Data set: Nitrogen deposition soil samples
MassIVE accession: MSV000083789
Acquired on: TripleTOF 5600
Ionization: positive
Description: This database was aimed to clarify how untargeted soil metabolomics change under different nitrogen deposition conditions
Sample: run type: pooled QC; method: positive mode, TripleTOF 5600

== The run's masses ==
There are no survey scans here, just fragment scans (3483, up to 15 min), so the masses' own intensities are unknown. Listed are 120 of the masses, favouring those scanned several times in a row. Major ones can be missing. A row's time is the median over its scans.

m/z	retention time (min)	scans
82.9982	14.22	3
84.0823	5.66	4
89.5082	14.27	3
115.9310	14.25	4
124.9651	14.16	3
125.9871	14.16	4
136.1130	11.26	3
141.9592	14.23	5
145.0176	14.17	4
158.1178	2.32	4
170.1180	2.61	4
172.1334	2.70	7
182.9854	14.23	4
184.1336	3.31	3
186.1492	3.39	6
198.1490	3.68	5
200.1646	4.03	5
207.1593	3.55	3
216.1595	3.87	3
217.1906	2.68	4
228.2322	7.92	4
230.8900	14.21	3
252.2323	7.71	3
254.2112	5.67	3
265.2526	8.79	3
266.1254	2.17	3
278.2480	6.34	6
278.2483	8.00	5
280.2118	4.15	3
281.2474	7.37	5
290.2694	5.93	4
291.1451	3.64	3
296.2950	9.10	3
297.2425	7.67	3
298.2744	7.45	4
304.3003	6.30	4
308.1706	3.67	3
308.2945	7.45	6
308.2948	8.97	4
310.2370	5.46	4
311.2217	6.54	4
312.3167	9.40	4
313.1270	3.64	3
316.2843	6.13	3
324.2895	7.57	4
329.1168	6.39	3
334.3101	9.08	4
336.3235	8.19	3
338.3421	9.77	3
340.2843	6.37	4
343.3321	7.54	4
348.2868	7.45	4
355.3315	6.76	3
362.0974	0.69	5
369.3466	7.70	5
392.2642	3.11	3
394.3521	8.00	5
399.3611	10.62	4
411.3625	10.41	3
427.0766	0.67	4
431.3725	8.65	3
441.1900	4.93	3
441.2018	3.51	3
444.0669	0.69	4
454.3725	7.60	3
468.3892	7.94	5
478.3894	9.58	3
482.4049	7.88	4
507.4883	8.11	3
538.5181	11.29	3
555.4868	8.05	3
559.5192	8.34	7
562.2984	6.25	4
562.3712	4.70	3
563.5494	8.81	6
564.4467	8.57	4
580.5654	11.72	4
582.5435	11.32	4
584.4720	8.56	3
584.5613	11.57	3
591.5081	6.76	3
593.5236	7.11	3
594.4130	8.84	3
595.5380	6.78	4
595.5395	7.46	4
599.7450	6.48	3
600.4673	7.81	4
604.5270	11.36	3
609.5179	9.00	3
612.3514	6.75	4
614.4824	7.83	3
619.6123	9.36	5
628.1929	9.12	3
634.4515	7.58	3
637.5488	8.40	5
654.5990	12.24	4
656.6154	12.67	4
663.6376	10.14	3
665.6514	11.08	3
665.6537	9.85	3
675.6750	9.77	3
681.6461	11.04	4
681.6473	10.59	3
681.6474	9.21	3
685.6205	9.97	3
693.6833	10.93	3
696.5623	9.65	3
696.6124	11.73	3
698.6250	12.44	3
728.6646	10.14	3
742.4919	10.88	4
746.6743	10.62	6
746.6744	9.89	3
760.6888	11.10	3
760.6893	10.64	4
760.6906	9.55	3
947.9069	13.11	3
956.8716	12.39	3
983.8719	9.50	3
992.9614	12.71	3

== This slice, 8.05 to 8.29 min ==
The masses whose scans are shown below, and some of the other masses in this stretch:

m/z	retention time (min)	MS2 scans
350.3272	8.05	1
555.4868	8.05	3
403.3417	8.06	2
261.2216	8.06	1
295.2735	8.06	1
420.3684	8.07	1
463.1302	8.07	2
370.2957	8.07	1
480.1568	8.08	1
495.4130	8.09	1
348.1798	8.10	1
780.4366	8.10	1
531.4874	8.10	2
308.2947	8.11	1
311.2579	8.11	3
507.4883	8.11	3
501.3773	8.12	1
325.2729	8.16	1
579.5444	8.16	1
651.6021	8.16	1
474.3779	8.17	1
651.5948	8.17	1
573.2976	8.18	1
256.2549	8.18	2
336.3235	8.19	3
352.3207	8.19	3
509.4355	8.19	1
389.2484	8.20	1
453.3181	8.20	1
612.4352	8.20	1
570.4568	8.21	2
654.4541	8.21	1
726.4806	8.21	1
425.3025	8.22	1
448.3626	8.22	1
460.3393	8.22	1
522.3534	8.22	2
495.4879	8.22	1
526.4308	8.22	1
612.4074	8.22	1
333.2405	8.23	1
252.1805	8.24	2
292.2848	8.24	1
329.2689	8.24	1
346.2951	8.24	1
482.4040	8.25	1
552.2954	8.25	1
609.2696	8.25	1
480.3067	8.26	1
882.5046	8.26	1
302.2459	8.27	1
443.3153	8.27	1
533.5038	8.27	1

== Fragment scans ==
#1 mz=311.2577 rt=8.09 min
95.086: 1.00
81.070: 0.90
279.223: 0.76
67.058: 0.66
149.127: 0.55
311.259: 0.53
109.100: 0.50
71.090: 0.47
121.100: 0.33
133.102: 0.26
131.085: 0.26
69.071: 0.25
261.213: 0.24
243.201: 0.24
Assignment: Ion formula C19H35O3+; adduct and structure open. Confidence 0.96.
Peak assignments:
- 69.071 C5H9+
- 81.070 C6H9+
- 95.086 C7H11+
- 109.100 C8H13+
- 121.100 C9H13+
- 131.085 C10H11+
- 133.102 C10H13+
- 311.259 C19H35O3+ (precursor)

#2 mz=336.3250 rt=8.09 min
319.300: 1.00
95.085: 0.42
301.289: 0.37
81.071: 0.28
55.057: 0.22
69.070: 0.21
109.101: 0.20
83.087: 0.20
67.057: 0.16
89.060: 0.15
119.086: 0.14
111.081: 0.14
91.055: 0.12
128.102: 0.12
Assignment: Ion formula C22H42NO+; adduct and structure open. Confidence 0.99.
Peak assignments:
- 69.070 C5H9+
- 81.071 C6H9+
- 83.087 C6H11+
- 91.055 C7H7+
- 95.085 C7H11+
- 109.101 C8H13+
- 111.081 C7H11O+
- 119.086 C9H11+
- 301.289 C22H37+ loss of H2O + NH3
- 319.300 C22H39O+ loss of NH3

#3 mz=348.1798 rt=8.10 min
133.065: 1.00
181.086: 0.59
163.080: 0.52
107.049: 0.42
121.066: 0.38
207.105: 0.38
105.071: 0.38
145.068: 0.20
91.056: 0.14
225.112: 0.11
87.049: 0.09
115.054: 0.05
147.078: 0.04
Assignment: Ion C19H26NO5+, likely [M+NH4]+ of C19H22O5; structure open. Confidence 0.89.
Peak assignments:
- 91.056 C7H7+
- 105.071 C8H9+
- 107.049 C7H7O+
- 115.054 C9H7+
- 121.066 C8H9O+
- 133.065 C9H9O+
- 181.086 C10H13O3+
- 225.112 C12H17O4+

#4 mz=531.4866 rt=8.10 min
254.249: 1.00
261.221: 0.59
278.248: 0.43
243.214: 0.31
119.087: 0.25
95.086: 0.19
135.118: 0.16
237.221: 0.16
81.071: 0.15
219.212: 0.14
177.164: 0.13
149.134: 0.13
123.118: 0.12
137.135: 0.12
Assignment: Fragments with one fitting formula: 149.134 C11H17+, 135.118 C10H15+, 123.118 C9H15+, 81.071 C6H9+. Ranked ion formulas (unconfirmed): C34H63N2O2+, score 0.31. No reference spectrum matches.

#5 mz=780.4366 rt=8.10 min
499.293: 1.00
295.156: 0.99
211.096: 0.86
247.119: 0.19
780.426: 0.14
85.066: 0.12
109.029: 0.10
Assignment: Ion C37H66NO16+, likely [M+NH4]+ of C37H62O16; structure open. Confidence 0.96. Likely class: Saccharolipids.
Peak assignments:
- 85.066 C5H9O+
- 109.029 C6H5O2+
- 211.096 C11H15O4+
- 247.119 C11H19O6+
- 295.156 C16H23O5+
- 499.293 C26H43O9+
Candidates for C37H62O16 [M+NH4]+, with the chance of each:
- 7% CC(C)CC(=O)OCC1OC(COC(=O)CC(C)C)(OC2OC(CO)C(O)C(O)C2OC(=O)CC(C)C)C(OC(=O)CC(C)C)C1OC(=O)CC(C)C
- 5% CCC(C)C(=O)OC1C(COC(=O)CC(C)C)OC(COC(=O)CC(C)C)(OC2OC(CO)C(O)C(O)C2OC(=O)CC(C)C)C1OC(=O)CC(C)C
- 4% CCC(C)C(=O)OCC1(OC2OC(CO)C(O)C(O)C2OC(=O)CC(C)C)OC(COC(=O)CC(C)C)C(OC(=O)CC(C)C)C1OC(=O)CC(C)C
- 84% something else

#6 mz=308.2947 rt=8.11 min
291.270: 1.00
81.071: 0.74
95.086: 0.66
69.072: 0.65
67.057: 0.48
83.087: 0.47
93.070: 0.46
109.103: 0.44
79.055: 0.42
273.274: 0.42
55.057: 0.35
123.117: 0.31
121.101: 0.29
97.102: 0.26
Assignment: Ion C20H38NO+, likely [M+H]+ of C20H37NO; structure open. Confidence 0.80.
Peak assignments:
- 69.072 C5H9+
- 79.055 C6H7+
- 81.071 C6H9+
- 83.087 C6H11+
- 93.070 C7H9+
- 95.086 C7H11+
- 97.102 C7H13+
- 109.103 C8H13+
- 121.101 C9H13+
- 123.117 C9H15+
- 291.270 C20H35O+ loss of NH3

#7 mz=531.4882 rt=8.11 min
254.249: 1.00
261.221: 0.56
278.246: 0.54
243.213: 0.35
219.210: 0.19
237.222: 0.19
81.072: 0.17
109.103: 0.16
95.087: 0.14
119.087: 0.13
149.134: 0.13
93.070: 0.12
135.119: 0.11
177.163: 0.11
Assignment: Fragments with one fitting formula: 149.134 C11H17+, 135.119 C10H15+, 109.103 C8H13+, 95.087 C7H11+, 81.072 C6H9+. Ranked ion formulas (unconfirmed): C34H63N2O2+, score 0.46. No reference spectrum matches.

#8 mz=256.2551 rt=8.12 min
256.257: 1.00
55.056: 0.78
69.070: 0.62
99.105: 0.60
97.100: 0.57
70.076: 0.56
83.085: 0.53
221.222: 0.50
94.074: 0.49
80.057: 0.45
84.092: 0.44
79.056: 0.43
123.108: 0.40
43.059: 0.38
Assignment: Fragments with one fitting formula: 55.056 C4H7+. No confident formula. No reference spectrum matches.

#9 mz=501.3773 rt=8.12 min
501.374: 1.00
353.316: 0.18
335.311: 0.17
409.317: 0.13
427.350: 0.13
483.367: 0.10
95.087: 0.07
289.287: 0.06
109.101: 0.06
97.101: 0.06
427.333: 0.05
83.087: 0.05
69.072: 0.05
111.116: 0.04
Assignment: Ion formula probably C28H53O7+. This scan alone may not settle the call.

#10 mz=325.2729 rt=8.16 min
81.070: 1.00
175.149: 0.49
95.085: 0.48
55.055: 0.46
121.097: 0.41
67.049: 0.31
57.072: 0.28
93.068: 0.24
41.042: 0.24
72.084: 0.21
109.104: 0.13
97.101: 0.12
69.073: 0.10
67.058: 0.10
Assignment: Ranked ion formulas (unconfirmed): C20H37O3+, score 0.67. Under C20H37O3+: assigned ions: 175.149 C13H19+, 97.101 C7H13+, 95.085 C7H11+, 81.070 C6H9+, 57.072 C4H9+, 55.055 C4H7+. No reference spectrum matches.

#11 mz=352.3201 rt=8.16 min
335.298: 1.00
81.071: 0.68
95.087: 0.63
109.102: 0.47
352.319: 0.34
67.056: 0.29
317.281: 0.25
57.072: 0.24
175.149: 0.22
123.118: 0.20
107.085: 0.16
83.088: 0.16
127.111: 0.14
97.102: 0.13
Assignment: Ion C22H42NO2+, likely [M+NH4]+ of C22H38O2; structure open. Confidence 0.90. Likely class: Fatty Acyls.
Peak assignments:
- 67.056 C5H7+
- 81.071 C6H9+
- 95.087 C7H11+
- 97.102 C7H13+
- 107.085 C8H11+
- 109.102 C8H13+
- 123.118 C9H15+
- 127.111 C8H15O+
- 175.149 C13H19+
- 335.298 C22H39O2+ loss of NH3
- 352.319 C22H42NO2+ (precursor)

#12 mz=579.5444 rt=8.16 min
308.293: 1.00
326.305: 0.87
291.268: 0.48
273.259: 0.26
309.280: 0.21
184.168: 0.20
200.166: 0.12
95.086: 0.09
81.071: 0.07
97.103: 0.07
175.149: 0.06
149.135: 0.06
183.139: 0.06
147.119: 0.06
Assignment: Fragments with one fitting formula: 149.135 C11H17+, 97.103 C7H13+, 81.071 C6H9+. Ranked ion formulas (unconfirmed): C36H71N2O3+, score 0.23. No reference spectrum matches.

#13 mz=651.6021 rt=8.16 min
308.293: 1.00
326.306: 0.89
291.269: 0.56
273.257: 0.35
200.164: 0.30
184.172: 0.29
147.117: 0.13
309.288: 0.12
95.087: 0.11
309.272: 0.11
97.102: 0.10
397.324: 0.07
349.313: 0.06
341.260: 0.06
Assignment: Ion formula probably C40H79N2O4+. Confidence 0.84.
Peak assignments:
- 95.087 C7H11+
- 97.102 C7H13+
- 147.117 C11H15+
- 184.172 C11H22NO+
- 200.164 C11H22NO2+
- 291.269 C20H35O+
- 308.293 C20H38NO+
- 309.288 C19H37N2O+
- 326.306 C20H40NO2+
- 349.313 C23H41O2+

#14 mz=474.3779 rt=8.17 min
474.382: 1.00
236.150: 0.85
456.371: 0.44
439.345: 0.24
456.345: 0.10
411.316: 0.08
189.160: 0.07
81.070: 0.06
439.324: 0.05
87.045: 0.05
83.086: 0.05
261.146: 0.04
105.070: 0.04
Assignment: Ion formula probably C26H52NO6+. Confidence 0.60.
Peak assignments:
- 81.070 C6H9+
- 83.086 C6H11+
- 87.045 C4H7O2+
- 105.070 C8H9+
- 236.150 C10H22NO5+
- 411.316 C24H43O5+
- 439.345 C26H47O5+ loss of H2O + NH3
- 456.371 C26H50NO5+ loss of H2O
- 474.382 C26H52NO6+ (precursor)

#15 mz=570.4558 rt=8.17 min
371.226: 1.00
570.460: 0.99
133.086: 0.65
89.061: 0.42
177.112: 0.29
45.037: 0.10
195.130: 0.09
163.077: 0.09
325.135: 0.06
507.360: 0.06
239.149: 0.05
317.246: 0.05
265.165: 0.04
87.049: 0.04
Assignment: Ion C29H64NO9+, likely [M+NH4]+ of C29H60O9; structure open. Confidence 0.90. Likely class: Organooxygen compounds.
Peak assignments:
- 89.061 C4H9O2+
- 133.086 C6H13O3+
- 163.077 C10H11O2+
- 177.112 C8H17O4+
- 239.149 C10H23O6+
- 265.165 C12H25O6+
- 371.226 C16H35O9+
- 570.460 C29H64NO9+ (precursor)
Candidates for C29H60O9 [M+NH4]+, with the chance of each:
- 26% CCCCCCCCCCCC(C)OCCOCCOCCOCCOCCOCCOCCOCCO
- 14% CCCCCCCCCCCCCOCCOCCOCCOCCOCCOCCOCCOCCO
- 4% CCCCCCCCCCC(CC)OCCOCCOCCOCCOCCOCCOCCOCCO (in silico)
- 3% CCCCCCC(CCCCCC)OCCOCCOCCOCCOCCOCCOCCOCCO (in silico)
- 53% something else

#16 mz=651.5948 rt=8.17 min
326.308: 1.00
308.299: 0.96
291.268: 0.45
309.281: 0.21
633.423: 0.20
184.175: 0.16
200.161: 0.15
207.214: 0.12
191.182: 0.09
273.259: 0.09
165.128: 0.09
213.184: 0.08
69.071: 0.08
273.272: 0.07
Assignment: Ion formula probably C40H79N2O4+. Confidence 0.84.
Peak assignments:
- 69.071 C5H9+
- 165.128 C11H17O+
- 191.182 C14H23+
- 207.214 C15H27+
- 213.184 C13H25O2+
- 273.259 C20H33+
- 308.299 C20H38NO+
- 309.281 C20H37O2+
- 326.308 C20H40NO2+
Candidates for C20H39NO2 [2M+H]+, with the chance of each:
- 12% CCCCCCCCC1OC1CCCCCCCCCC(N)=O (in silico)
- 5% 7-(2-amino-5-octylcyclopentyl)heptanoic acid, CCCCCCCCC1CCC(N)C1CCCCCCC(=O)O
- 83% something else

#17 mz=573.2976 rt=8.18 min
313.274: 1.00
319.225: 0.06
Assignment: Tentatively the lipid LPI 16:0 (C25H49O12P, [M+H]+). Confidence 0.69.
Peak assignments:
- 313.274 C19H37O3+

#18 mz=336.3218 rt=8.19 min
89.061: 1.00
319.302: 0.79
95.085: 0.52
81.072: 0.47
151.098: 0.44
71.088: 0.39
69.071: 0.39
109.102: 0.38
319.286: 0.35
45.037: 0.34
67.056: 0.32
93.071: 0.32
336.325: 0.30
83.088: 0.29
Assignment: Ion formula probably C22H42NO+. This scan alone may not settle the call.

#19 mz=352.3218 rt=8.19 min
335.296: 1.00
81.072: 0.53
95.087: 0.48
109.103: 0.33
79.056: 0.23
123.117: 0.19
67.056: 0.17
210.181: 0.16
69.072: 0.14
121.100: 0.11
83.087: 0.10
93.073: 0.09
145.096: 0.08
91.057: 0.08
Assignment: Ion C22H42NO2+, likely [M+NH4]+ of C22H38O2; structure open. Confidence 0.89. Likely class: Fatty Acyls.
Peak assignments:
- 67.056 C5H7+
- 69.072 C5H9+
- 79.056 C6H7+
- 81.072 C6H9+
- 83.087 C6H11+
- 95.087 C7H11+
- 109.103 C8H13+
- 121.100 C9H13+
- 123.117 C9H15+
- 335.296 C22H39O2+ loss of NH3

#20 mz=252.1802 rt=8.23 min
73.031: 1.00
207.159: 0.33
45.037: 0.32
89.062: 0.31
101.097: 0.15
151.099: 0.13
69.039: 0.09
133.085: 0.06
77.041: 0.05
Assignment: Neutral losses: CH3NO to 207.159. Fragments with one fitting formula: 89.062 C4H9O2+. Possible markers: 89.062 (polyethylene glycol unit). No confident formula. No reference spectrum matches.

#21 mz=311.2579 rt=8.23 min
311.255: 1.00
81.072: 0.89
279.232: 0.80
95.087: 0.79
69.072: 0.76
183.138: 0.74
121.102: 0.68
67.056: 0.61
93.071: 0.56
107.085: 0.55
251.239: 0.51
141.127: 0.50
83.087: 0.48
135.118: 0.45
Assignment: Ion formula C19H35O3+; adduct and structure open. Confidence 1.00.
Peak assignments:
- 67.056 C5H7+
- 69.072 C5H9+
- 81.072 C6H9+
- 83.087 C6H11+
- 93.071 C7H9+
- 95.087 C7H11+
- 107.085 C8H11+
- 121.102 C9H13+
- 135.118 C10H15+
- 141.127 C9H17O+
- 183.138 C11H19O2+
- 251.239 C17H31O+ loss of C2H4O2
- 279.232 C18H31O2+ loss of CH4O
- 311.255 C19H35O3+ (precursor)

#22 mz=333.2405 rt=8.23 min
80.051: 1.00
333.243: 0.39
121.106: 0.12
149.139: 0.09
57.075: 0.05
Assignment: Ion formula C19H34NaO3+; adduct and structure open. This ion alone may not settle the call. Some main peaks are unassigned, so the spectrum may be mixed.

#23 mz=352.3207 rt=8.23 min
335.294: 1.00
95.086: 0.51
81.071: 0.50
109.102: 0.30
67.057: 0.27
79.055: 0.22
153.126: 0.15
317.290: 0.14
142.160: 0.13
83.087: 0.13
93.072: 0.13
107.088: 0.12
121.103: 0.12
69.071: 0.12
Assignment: Ion C22H42NO2+, likely [M+NH4]+ of C22H38O2; structure open. Confidence 0.88. Likely class: Fatty Acyls.
Peak assignments:
- 69.071 C5H9+
- 79.055 C6H7+
- 81.071 C6H9+
- 83.087 C6H11+
- 93.072 C7H9+
- 95.086 C7H11+
- 109.102 C8H13+
- 121.103 C9H13+
- 335.294 C22H39O2+ loss of NH3

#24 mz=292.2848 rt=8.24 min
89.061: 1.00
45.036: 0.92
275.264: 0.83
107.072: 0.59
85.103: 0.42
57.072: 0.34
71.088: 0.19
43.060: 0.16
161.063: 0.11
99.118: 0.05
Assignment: Ion formula probably C16H38NO3+. This ion alone may not settle the call. Some main peaks are unassigned, so the spectrum may be mixed.

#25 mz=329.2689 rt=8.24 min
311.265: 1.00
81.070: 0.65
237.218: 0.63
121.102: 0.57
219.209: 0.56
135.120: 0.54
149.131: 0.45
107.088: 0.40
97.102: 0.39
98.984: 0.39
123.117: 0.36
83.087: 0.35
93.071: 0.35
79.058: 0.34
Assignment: Ion formula C19H37O4+; adduct and structure open. This scan alone may not settle the call. Confidence 0.98.
Peak assignments:
- 81.070 C6H9+
- 83.087 C6H11+
- 93.071 C7H9+
- 97.102 C7H13+
- 107.088 C8H11+
- 121.102 C9H13+
- 123.117 C9H15+
- 219.209 C16H27+

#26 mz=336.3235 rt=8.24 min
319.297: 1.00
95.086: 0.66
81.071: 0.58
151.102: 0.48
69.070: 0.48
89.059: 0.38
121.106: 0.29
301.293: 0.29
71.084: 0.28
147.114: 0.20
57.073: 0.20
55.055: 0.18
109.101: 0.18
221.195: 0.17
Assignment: Ion formula probably C22H42NO+. Confidence 0.58.
Peak assignments:
- 55.055 C4H7+
- 69.070 C5H9+
- 71.084 C5H11+
- 81.071 C6H9+
- 95.086 C7H11+
- 109.101 C8H13+
- 301.293 C22H37+ loss of H2O + NH3
- 319.297 C22H39O+ loss of NH3

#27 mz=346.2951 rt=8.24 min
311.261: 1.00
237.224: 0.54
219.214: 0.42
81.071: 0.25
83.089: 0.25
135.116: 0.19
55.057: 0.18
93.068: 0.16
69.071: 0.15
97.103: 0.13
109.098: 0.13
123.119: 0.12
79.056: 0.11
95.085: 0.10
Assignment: Ion C19H40NO4+, likely [M+NH4]+ of C19H36O4; structure open. Confidence 0.96. Likely class: Glycerolipids.
Peak assignments:
- 69.071 C5H9+
- 79.056 C6H7+
- 81.071 C6H9+
- 95.085 C7H11+
- 97.103 C7H13+
- 123.119 C9H15+
- 135.116 C10H15+
- 219.214 C16H27+
- 237.224 C16H29O+
- 311.261 C19H35O3+ loss of H2O + NH3

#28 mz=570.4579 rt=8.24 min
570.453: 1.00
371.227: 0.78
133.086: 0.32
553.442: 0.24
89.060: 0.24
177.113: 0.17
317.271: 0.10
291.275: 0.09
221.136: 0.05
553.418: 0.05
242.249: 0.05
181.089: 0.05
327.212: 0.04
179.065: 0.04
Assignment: Ion C29H64NO9+, likely [M+NH4]+ of C29H60O9; structure open. Confidence 0.86.
Peak assignments:
- 89.060 C4H9O2+
- 133.086 C6H13O3+
- 177.113 C8H17O4+
- 221.136 C10H21O5+
- 242.249 C15H32NO+
- 371.227 C16H35O9+
- 570.453 C29H64NO9+ (precursor)
Candidates for C29H60O9 [M+NH4]+, with the chance of each:
- 23% CCCCCCCCCCCC(C)OCCOCCOCCOCCOCCOCCOCCOCCO
- 6% CCCCCCCCCCCCCOCCOCCOCCOCCOCCOCCOCCOCCO
- 3% CCCCCCC(CCCCCC)OCCOCCOCCOCCOCCOCCOCCOCCO (in silico)
- 68% something else

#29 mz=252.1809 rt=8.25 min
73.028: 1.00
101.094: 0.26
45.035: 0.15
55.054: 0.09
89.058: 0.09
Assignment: Tentatively 2-[2-(2-butoxyethoxy)ethoxy]ethyl formate, CCCCOCCOCCOCCOC=O (C11H22O5, [M+NH4]+). Confidence 0.51. Likely class: Carboxylic acids and derivatives.
Peak assignments:
- 45.035 C2H5O+
- 55.054 C4H7+
- 73.028 C3H5O2+
Candidates for C11H22O5 [M+NH4]+, with the chance of each:
- 51% 2-[2-(2-butoxyethoxy)ethoxy]ethyl formate, CCCCOCCOCCOCCOC=O
- 49% something else

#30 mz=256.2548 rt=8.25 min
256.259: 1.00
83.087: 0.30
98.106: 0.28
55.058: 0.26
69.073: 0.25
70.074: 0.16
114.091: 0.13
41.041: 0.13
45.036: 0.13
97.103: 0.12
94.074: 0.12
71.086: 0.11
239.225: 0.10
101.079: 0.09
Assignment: No confident formula. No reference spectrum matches.

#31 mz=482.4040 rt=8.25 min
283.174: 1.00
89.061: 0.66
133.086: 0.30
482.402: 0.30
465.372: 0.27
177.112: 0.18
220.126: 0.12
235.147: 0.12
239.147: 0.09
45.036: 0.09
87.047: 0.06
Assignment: Ion C25H56NO7+, likely [M+NH4]+ of C25H52O7; structure open. Confidence 0.88. Likely class: Organooxygen compounds.
Peak assignments:
- 283.174 C12H27O7+
- 482.402 C25H56NO7+ (precursor)
Candidates for C25H52O7 [M+NH4]+, with the chance of each:
- 28% CCCCCCCCCCCCCOCCOCCOCCOCCOCCOCCO
- 6% CCCCCCCCCCCC(C)OCCOCCOCCOCCOCCOCCO (in silico)
- 66% something else

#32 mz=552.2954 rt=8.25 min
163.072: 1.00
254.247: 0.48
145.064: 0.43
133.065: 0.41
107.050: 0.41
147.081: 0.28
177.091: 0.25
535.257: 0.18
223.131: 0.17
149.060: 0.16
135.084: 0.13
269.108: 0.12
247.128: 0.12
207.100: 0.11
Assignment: No confident formula. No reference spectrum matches.

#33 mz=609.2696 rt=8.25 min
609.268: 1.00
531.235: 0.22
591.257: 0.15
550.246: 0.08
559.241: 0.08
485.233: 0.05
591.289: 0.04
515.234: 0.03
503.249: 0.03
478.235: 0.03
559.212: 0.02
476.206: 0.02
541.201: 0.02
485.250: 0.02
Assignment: Ion formula probably C35H37N4O6+. Confidence 0.57. Likely class: Tetrapyrroles and derivatives.
Peak assignments:
- 476.206 C28H30NO6+
- 485.250 C30H33N2O4+
- 559.241 C34H31N4O4+
- 591.257 C35H35N4O5+ loss of H2O
- 609.268 C35H37N4O6+ (precursor)

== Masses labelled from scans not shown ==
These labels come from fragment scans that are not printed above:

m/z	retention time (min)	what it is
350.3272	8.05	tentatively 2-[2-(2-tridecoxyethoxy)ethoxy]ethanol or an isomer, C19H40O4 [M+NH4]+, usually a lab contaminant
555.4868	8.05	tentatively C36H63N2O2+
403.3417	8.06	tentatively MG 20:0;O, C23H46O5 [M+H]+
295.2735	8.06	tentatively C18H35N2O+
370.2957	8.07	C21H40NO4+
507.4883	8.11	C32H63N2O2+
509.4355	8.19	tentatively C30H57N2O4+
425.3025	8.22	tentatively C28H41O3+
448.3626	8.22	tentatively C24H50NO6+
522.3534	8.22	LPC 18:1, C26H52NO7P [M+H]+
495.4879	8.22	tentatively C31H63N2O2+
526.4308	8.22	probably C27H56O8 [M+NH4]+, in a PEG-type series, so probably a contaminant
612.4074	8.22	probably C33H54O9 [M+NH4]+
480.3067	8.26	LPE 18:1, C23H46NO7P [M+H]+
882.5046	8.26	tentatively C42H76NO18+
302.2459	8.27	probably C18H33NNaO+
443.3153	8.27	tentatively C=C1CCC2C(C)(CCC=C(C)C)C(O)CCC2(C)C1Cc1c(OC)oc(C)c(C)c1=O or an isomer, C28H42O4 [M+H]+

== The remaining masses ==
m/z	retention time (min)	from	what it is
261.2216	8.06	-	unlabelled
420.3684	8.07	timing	probably [M+NH4]+ of the molecule that gives 403.3417 (tentatively MG 20:0;O)
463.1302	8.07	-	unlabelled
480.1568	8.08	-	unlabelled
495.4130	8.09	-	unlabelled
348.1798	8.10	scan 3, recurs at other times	probably C19H22O5 [M+NH4]+ (perhaps background, or a peak's tail)
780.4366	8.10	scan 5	probably C37H62O16 [M+NH4]+
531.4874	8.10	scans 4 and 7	unlabelled
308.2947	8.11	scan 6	probably C20H37NO [M+H]+
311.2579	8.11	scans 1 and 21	C19H35O3+
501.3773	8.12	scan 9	tentatively C28H53O7+
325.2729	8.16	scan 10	unlabelled
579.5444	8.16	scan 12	unlabelled
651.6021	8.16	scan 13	tentatively C40H79N2O4+
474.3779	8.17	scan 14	tentatively C26H52NO6+
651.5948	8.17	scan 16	tentatively C40H79N2O4+
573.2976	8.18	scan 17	tentatively LPI 16:0, C25H49O12P [M+H]+
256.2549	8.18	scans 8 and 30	unlabelled
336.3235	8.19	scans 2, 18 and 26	C22H42NO+
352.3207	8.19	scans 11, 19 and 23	probably C22H38O2 [M+NH4]+
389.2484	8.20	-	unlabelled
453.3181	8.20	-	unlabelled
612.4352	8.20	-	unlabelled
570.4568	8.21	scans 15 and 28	probably C29H60O9 [M+NH4]+, in a PEG-type series, so probably a contaminant
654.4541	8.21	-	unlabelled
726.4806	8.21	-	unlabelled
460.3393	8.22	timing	probably [M+NH4]+ of the molecule that gives 443.3153 (C28H42O4)
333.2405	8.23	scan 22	probably C19H34NaO3+ (the spectrum may be mixed)
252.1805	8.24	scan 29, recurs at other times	tentatively 2-[2-(2-butoxyethoxy)ethoxy]ethyl formate, C11H22O5 [M+NH4]+, usually a lab contaminant (perhaps background, or a peak's tail)
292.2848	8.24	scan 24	tentatively C16H38NO3+ (the spectrum may be mixed)
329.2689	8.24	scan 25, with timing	probably [M+H]+ of the molecule that gives 346.2951 (C19H36O4)
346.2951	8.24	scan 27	probably C19H36O4 [M+NH4]+
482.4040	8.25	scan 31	probably C25H52O7 [M+NH4]+, in a PEG-type series, so probably a contaminant
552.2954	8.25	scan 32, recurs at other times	unlabelled (perhaps background, or a peak's tail)
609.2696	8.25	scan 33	tentatively C35H37N4O6+
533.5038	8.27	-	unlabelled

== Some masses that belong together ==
- At 8.06 min, 2 masses probably come from one molecule, tentatively MG 20:0;O (C23H46O5): 403.3417 [M+H]+ and 420.3684 [M+NH4]+.
- At 8.24 min, 2 masses probably come from one molecule, C19H36O4: 346.2951 [M+NH4]+ and 329.2689 [M+H]+.
- At 8.27 min, 2 masses probably come from one molecule, tentatively C=C1CCC2C(C)(CCC=C(C)C)C(O)CCC2(C)C1Cc1c(OC)oc(C)c(C)c1=O or an isomer (C28H42O4): 443.3153 [M+H]+ and 460.3393 [M+NH4]+.